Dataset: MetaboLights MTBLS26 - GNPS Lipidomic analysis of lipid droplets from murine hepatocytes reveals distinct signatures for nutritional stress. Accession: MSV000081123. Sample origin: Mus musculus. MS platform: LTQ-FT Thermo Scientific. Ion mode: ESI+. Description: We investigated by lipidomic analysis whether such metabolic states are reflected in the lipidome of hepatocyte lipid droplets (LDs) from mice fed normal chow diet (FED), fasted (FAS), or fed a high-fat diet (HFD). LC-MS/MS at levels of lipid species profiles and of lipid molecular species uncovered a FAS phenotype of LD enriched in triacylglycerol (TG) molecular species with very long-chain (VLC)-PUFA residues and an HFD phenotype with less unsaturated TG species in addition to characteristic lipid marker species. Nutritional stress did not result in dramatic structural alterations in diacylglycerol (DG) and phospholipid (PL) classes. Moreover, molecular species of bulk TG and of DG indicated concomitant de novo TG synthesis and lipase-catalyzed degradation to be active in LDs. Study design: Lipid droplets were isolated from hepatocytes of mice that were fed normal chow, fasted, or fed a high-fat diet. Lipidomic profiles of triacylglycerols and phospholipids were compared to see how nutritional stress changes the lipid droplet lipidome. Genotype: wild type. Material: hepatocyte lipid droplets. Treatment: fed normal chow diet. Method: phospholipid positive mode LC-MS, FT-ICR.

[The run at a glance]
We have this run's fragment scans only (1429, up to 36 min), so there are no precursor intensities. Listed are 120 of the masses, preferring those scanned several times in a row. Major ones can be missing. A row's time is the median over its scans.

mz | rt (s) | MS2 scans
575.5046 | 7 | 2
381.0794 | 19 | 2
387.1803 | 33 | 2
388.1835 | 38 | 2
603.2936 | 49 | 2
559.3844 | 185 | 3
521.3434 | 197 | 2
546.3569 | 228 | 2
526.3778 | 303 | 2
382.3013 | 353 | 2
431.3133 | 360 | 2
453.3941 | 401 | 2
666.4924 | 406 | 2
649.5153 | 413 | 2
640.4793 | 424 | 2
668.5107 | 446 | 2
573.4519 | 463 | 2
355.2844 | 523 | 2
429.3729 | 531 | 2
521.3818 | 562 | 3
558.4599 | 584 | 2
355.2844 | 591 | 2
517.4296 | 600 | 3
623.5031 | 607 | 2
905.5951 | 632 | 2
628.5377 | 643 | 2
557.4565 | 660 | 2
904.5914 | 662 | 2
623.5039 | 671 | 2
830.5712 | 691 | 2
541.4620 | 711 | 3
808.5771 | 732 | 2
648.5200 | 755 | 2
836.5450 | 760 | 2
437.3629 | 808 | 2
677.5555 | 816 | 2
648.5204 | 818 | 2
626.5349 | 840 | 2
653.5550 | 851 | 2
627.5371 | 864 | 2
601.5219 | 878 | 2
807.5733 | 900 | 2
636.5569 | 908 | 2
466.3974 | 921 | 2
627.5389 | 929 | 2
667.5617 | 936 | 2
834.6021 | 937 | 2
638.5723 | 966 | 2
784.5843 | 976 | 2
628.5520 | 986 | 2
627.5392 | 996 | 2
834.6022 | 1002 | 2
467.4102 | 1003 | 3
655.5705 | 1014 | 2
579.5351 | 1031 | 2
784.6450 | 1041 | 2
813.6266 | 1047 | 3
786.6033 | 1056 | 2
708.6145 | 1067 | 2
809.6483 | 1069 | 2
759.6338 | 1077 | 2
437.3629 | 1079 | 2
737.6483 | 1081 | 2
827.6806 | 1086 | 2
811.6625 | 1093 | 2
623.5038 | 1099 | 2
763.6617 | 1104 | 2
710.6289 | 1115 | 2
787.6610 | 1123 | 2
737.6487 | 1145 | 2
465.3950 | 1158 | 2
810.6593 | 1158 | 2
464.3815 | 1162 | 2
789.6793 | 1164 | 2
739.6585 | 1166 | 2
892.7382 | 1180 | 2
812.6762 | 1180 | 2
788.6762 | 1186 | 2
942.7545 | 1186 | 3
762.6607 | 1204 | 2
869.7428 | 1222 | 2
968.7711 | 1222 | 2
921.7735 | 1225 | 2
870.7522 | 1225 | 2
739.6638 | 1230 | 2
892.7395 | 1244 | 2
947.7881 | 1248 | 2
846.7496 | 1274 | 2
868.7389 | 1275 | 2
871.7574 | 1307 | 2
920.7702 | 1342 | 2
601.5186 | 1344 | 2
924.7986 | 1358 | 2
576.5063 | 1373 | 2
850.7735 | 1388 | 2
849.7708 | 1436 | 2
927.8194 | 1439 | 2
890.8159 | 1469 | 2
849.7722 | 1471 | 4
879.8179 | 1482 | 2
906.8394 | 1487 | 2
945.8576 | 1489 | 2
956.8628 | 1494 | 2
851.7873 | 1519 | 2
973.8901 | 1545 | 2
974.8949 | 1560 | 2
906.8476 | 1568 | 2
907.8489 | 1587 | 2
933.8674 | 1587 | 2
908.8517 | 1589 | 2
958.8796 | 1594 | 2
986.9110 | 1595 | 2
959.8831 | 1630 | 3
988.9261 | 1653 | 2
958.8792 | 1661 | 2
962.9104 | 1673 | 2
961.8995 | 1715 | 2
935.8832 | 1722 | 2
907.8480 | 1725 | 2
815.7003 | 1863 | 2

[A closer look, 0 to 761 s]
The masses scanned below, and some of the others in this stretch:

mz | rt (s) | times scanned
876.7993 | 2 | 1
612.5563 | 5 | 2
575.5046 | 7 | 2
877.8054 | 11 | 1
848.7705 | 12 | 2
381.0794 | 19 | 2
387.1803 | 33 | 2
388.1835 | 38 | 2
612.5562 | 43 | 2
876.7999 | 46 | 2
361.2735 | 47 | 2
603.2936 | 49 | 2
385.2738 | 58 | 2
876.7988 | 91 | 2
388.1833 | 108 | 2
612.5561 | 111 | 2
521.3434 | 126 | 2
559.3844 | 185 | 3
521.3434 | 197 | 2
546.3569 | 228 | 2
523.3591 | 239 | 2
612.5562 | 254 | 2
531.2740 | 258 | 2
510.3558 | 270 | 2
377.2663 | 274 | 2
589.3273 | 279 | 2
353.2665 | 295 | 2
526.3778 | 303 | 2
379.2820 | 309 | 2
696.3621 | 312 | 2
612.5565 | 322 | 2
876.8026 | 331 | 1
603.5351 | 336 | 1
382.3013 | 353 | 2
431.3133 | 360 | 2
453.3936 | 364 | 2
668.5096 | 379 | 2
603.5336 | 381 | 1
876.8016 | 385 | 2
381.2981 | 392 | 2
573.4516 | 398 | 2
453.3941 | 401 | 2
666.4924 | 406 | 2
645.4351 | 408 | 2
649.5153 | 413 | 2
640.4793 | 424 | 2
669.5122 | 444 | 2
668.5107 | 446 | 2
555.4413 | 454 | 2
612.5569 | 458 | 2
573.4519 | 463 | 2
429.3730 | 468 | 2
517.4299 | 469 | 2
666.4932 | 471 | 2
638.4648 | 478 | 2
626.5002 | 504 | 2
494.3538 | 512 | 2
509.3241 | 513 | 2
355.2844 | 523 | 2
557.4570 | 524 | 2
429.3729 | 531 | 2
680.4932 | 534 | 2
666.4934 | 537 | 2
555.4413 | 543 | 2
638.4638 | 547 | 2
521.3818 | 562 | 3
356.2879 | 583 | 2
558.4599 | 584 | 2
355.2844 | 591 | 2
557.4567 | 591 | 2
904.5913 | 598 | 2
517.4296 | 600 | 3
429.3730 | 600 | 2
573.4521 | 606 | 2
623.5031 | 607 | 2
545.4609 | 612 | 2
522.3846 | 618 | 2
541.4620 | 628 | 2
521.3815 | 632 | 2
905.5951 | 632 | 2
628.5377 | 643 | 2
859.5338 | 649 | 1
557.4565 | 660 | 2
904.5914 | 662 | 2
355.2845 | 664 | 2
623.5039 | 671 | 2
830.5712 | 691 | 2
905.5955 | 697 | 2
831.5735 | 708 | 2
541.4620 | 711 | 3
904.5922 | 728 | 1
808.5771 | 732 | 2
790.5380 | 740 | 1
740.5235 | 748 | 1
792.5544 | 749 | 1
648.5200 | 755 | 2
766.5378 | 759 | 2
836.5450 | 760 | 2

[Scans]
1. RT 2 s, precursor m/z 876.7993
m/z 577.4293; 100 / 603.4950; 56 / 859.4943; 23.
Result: Tentative composition C55H106NO6+. Some main peaks are unassigned, so the spectrum may be mixed.

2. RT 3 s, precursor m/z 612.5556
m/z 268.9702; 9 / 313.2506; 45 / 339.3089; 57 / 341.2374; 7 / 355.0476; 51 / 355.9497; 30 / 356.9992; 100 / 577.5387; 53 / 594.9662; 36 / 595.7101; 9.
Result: Tentative composition C37H74NO5+. A better scan would help confirm this. Some main peaks are unassigned, so the spectrum may be mixed.

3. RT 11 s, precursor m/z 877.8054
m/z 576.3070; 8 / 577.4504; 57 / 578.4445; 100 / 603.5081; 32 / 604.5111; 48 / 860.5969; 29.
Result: Tentative composition C55H106NO6+. The selected precursor is its M+1 isotope peak.

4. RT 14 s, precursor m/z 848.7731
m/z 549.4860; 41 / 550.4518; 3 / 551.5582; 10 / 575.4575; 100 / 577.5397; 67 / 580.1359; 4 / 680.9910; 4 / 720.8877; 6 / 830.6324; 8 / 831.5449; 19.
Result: Tentative composition C53H102NO6+. Some main peaks are unassigned, so the spectrum may be mixed.

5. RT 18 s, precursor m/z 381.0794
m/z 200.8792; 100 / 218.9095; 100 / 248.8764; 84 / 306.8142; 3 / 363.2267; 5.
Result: Reads as inorganic or metal-containing ion. (p = 0.65)

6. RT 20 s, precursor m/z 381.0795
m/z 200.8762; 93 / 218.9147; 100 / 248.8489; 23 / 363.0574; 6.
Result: Reads as inorganic or metal-containing ion. (p = 0.65)

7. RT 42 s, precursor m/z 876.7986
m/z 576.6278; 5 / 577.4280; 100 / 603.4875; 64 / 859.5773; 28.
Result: The ion is C55H106NO6+. A better scan would help confirm this. Some main peaks are unassigned, so the spectrum may be mixed.

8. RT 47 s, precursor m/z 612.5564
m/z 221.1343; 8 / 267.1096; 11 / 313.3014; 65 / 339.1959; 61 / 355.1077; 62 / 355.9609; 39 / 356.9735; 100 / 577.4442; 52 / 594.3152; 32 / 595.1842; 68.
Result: Tentative composition C37H74NO5+. A better scan would help confirm this. Some main peaks are unassigned, so the spectrum may be mixed.

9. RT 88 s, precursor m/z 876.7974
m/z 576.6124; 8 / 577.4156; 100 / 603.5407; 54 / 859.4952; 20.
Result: Tentative composition C55H106NO6+. Some main peaks are unassigned, so the spectrum may be mixed.

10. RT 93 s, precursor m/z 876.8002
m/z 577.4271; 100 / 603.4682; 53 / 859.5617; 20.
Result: Tentative composition C55H106NO6+. Some main peaks are unassigned, so the spectrum may be mixed.

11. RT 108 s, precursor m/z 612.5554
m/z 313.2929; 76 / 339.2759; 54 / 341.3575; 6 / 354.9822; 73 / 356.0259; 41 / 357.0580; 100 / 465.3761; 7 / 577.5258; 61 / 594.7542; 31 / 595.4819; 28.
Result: Tentative composition C37H74NO5+. Some main peaks are unassigned, so the spectrum may be mixed.

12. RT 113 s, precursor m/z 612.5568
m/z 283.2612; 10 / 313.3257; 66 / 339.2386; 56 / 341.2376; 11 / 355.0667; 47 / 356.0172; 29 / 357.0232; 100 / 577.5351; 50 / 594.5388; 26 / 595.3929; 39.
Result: Tentative composition C37H74NO5+. Some main peaks are unassigned, so the spectrum may be mixed.

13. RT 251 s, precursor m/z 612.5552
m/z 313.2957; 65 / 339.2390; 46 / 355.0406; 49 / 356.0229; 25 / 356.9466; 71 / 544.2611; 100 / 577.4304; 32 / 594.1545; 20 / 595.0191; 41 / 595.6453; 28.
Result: Tentative composition C37H74NO5+. A better scan would help confirm this. Some main peaks are unassigned, so the spectrum may be mixed.

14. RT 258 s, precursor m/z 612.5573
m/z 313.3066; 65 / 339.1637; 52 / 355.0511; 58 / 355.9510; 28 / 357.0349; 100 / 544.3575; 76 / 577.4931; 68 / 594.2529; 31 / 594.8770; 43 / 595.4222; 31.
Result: Tentative composition C37H74NO5+. A better scan would help confirm this. Some main peaks are unassigned, so the spectrum may be mixed.

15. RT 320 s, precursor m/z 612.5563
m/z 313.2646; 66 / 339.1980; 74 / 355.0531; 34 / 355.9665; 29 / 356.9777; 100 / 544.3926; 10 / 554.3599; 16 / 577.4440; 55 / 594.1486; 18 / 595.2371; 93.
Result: Tentative composition C37H74NO5+. A better scan would help confirm this. Some main peaks are unassigned, so the spectrum may be mixed.

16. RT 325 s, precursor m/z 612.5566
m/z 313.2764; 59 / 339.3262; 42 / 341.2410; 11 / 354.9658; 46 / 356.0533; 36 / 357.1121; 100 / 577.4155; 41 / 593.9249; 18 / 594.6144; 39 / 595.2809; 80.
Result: Tentative composition C37H74NO5+. Some main peaks are unassigned, so the spectrum may be mixed.

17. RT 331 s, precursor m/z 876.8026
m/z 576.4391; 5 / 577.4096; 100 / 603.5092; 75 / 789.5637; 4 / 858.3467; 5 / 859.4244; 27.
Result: Tentative composition C55H106NO6+. A better scan would help confirm this. Some main peaks are unassigned, so the spectrum may be mixed.

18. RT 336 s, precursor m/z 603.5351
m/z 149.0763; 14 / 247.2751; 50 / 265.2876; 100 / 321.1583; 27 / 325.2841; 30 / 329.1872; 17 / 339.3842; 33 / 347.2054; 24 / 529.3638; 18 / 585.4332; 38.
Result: Tentative composition C39H71O4+.

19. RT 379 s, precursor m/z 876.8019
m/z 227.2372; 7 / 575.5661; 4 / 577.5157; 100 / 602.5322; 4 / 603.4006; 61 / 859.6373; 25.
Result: Assigned ions: 577.5157 C37H69O4+, 227.2372 C15H31O+. Tentative composition C55H106NO6+.

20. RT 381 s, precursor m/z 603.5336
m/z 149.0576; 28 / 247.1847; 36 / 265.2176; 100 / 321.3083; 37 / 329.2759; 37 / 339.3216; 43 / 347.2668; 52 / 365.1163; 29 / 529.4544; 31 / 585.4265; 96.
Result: Tentative composition C39H71O4+.

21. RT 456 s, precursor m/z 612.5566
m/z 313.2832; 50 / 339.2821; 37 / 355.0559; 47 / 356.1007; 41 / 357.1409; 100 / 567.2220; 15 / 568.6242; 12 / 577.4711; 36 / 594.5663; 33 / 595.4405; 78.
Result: Tentative composition C37H74NO5+. Some main peaks are unassigned, so the spectrum may be mixed.

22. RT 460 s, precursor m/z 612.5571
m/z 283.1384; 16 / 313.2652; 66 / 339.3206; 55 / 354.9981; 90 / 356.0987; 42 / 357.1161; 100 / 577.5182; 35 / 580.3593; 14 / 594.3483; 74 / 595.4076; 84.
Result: Tentative composition C37H74NO5+. Some main peaks are unassigned, so the spectrum may be mixed.

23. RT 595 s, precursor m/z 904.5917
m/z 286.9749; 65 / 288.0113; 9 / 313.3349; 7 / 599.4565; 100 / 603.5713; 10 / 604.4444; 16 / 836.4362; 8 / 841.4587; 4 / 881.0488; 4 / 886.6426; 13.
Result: Peaks explained: 603.5713 C40H75O3+, 599.4565 C34H63O8+. Tentatively the lipid PI 38:4 (C47H83O13P, [M+NH4]+). (p = 0.57)

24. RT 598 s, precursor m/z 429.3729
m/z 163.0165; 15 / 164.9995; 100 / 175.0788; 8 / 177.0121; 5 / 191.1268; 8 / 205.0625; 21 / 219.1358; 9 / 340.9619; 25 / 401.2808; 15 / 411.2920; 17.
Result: Tentative composition C29H49O2+. A better scan would help confirm this. Some main peaks are unassigned, so the spectrum may be mixed.

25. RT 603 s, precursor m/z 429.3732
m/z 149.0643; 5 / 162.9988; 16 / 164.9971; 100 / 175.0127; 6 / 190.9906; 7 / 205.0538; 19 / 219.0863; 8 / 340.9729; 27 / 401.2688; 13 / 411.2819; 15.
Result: Tentative composition C29H49O2+. A better scan would help confirm this. Some main peaks are unassigned, so the spectrum may be mixed.

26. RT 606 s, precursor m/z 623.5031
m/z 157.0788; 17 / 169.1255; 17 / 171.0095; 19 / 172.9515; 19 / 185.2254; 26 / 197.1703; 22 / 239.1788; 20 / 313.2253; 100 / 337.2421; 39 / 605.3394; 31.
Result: Tentative composition C41H67O4+. A better scan would help confirm this. Some main peaks are unassigned, so the spectrum may be mixed.

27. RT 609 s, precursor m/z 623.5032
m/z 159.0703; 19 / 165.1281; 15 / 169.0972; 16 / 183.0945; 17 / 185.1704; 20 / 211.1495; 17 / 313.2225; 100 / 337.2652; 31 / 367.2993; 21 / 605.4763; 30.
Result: Tentative composition C41H67O4+. A better scan would help confirm this. Some main peaks are unassigned, so the spectrum may be mixed.

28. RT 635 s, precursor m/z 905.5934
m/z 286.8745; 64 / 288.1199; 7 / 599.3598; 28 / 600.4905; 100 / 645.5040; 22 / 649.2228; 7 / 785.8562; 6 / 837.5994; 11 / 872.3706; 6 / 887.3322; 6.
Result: Tentative composition C47H87NO13P+. The selected precursor is its M+1 isotope peak. (p = 0.62)

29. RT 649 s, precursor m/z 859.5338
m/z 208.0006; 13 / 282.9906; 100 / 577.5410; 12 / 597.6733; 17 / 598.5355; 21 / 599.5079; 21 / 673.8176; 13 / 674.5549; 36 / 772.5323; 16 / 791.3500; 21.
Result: Tentative composition C45H80O13P+.

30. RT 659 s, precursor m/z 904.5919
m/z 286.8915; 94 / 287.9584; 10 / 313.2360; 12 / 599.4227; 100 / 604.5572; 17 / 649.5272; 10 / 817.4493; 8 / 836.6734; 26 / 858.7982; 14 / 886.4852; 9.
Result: Tentative composition C47H87NO13P+.

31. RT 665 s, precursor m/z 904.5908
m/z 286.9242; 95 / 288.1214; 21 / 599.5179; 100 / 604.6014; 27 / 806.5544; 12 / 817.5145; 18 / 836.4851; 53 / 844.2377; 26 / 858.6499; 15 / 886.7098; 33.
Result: Tentative composition C47H87NO13P+. A better scan would help confirm this. Some main peaks are unassigned, so the spectrum may be mixed.

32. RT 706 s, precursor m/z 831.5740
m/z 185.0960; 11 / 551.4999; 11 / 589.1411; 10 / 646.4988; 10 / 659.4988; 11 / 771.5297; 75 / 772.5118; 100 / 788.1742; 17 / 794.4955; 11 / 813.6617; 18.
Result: Tentative composition C48H81NO8P+. The selected precursor is its M+1 isotope peak.

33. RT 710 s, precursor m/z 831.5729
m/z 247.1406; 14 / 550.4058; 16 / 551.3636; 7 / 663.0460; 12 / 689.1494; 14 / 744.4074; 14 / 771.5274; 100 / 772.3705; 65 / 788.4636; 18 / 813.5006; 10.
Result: Tentatively the lipid PC 40:8 (C48H81NO8P, [M]+). The selected precursor is its M+1 isotope peak. (p = 0.61)

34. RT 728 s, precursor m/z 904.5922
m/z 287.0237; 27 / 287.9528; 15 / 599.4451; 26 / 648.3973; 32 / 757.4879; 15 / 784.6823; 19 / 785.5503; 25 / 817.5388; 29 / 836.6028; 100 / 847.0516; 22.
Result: Tentative composition C47H87NO13P+. (p = 0.43)

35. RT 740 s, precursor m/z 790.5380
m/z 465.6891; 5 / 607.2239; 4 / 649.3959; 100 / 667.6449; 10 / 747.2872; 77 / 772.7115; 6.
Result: Tentative composition C43H78NNaO8P+. Another ion of the same compound would help confirm this. Some main peaks are unassigned, so the spectrum may be mixed.

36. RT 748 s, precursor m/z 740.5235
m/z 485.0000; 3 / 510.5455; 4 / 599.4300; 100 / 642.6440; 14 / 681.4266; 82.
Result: Tentative composition C41H75NO8P+. A better scan would help confirm this. (p = 0.90)

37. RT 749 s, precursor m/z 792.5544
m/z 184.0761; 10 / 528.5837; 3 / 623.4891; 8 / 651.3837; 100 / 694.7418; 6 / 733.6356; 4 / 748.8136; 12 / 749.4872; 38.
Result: C45H79NO8P+; most likely C45H78NO8P as [M+H]+. No structure assigned. (p = 0.74)

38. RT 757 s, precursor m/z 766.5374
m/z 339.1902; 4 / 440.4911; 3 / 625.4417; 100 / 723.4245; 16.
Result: Tentative composition C43H77NO8P+. A better scan would help confirm this. (p = 0.74)

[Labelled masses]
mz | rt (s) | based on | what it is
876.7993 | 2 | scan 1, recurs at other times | tentatively C55H106NO6+ (the spectrum may be mixed) (perhaps background, or a peak's tail)
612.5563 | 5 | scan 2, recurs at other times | tentatively C37H74NO5+ (the spectrum may be mixed) (perhaps background, or a peak's tail)
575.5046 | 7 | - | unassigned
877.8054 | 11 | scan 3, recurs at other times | perhaps an isotope peak of C55H106NO6+ (perhaps background, or a peak's tail)
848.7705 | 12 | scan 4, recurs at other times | tentatively C53H102NO6+ (the spectrum may be mixed) (perhaps background, or a peak's tail)
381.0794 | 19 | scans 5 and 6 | probably an inorganic or metal-containing ion
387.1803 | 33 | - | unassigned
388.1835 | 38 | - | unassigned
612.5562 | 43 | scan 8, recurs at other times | tentatively C37H74NO5+ (the spectrum may be mixed) (perhaps background, or a peak's tail)
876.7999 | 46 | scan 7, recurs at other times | probably C55H106NO6+ (the spectrum may be mixed) (perhaps background, or a peak's tail)
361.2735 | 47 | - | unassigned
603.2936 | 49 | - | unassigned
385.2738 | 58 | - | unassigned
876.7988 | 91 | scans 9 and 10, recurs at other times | tentatively C55H106NO6+ (the spectrum may be mixed) (perhaps background, or a peak's tail)
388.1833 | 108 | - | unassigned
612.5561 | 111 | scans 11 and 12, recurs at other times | tentatively C37H74NO5+ (the spectrum may be mixed) (perhaps background, or a peak's tail)
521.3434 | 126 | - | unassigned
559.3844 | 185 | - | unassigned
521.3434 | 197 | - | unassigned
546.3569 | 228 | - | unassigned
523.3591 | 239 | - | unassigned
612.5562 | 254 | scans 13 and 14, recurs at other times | tentatively C37H74NO5+ (the spectrum may be mixed) (perhaps background, or a peak's tail)
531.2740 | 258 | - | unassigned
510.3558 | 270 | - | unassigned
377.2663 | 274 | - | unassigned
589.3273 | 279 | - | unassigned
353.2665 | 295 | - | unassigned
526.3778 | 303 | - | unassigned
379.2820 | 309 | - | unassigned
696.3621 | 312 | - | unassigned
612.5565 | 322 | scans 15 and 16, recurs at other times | tentatively C37H74NO5+ (the spectrum may be mixed) (perhaps background, or a peak's tail)
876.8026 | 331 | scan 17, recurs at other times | tentatively C55H106NO6+ (the spectrum may be mixed) (perhaps background, or a peak's tail)
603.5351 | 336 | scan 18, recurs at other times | tentatively C39H71O4+ (perhaps background, or a peak's tail)
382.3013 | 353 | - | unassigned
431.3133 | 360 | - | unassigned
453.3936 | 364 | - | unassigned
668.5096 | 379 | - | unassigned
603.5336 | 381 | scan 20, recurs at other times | tentatively C39H71O4+ (perhaps background, or a peak's tail)
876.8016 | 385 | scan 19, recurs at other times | tentatively C55H106NO6+ (perhaps background, or a peak's tail)
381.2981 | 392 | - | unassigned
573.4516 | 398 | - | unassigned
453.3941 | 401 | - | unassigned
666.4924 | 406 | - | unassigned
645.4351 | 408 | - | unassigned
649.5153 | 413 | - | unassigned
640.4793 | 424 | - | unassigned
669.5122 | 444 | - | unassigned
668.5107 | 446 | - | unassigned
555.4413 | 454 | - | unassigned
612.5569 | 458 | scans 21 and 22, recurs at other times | tentatively C37H74NO5+ (the spectrum may be mixed) (perhaps background, or a peak's tail)
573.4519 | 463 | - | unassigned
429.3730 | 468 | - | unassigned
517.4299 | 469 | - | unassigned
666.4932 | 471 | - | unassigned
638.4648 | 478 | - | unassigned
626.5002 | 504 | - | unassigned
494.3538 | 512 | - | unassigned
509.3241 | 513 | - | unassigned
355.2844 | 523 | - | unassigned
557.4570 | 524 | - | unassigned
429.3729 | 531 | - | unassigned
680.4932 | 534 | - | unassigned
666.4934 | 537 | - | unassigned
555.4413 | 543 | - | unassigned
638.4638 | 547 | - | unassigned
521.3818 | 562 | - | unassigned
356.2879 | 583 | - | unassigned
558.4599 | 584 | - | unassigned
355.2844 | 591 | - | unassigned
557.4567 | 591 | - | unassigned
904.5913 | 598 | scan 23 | tentatively PI 38:4, C47H83O13P [M+NH4]+
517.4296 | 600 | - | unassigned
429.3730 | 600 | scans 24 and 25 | tentatively C29H49O2+ (the spectrum may be mixed)
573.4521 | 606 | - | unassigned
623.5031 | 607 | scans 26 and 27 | tentatively C41H67O4+ (the spectrum may be mixed)
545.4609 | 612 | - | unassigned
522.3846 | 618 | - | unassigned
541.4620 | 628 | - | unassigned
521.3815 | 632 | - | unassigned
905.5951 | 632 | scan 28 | perhaps an isotope peak of C47H87NO13P+
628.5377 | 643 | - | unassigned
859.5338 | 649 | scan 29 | tentatively C45H80O13P+
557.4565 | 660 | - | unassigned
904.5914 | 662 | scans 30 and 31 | tentatively C47H87NO13P+
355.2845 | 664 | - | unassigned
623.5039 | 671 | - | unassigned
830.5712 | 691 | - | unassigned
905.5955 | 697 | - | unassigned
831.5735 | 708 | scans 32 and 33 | perhaps an isotope peak of C48H81NO8P+
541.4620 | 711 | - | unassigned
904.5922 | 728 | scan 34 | tentatively C47H87NO13P+
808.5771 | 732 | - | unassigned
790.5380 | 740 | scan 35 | tentatively C43H78NNaO8P+ (the spectrum may be mixed)
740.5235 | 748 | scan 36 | tentatively C41H75NO8P+
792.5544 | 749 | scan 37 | probably C45H78NO8P [M+H]+
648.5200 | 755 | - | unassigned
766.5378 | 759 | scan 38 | tentatively C43H77NO8P+
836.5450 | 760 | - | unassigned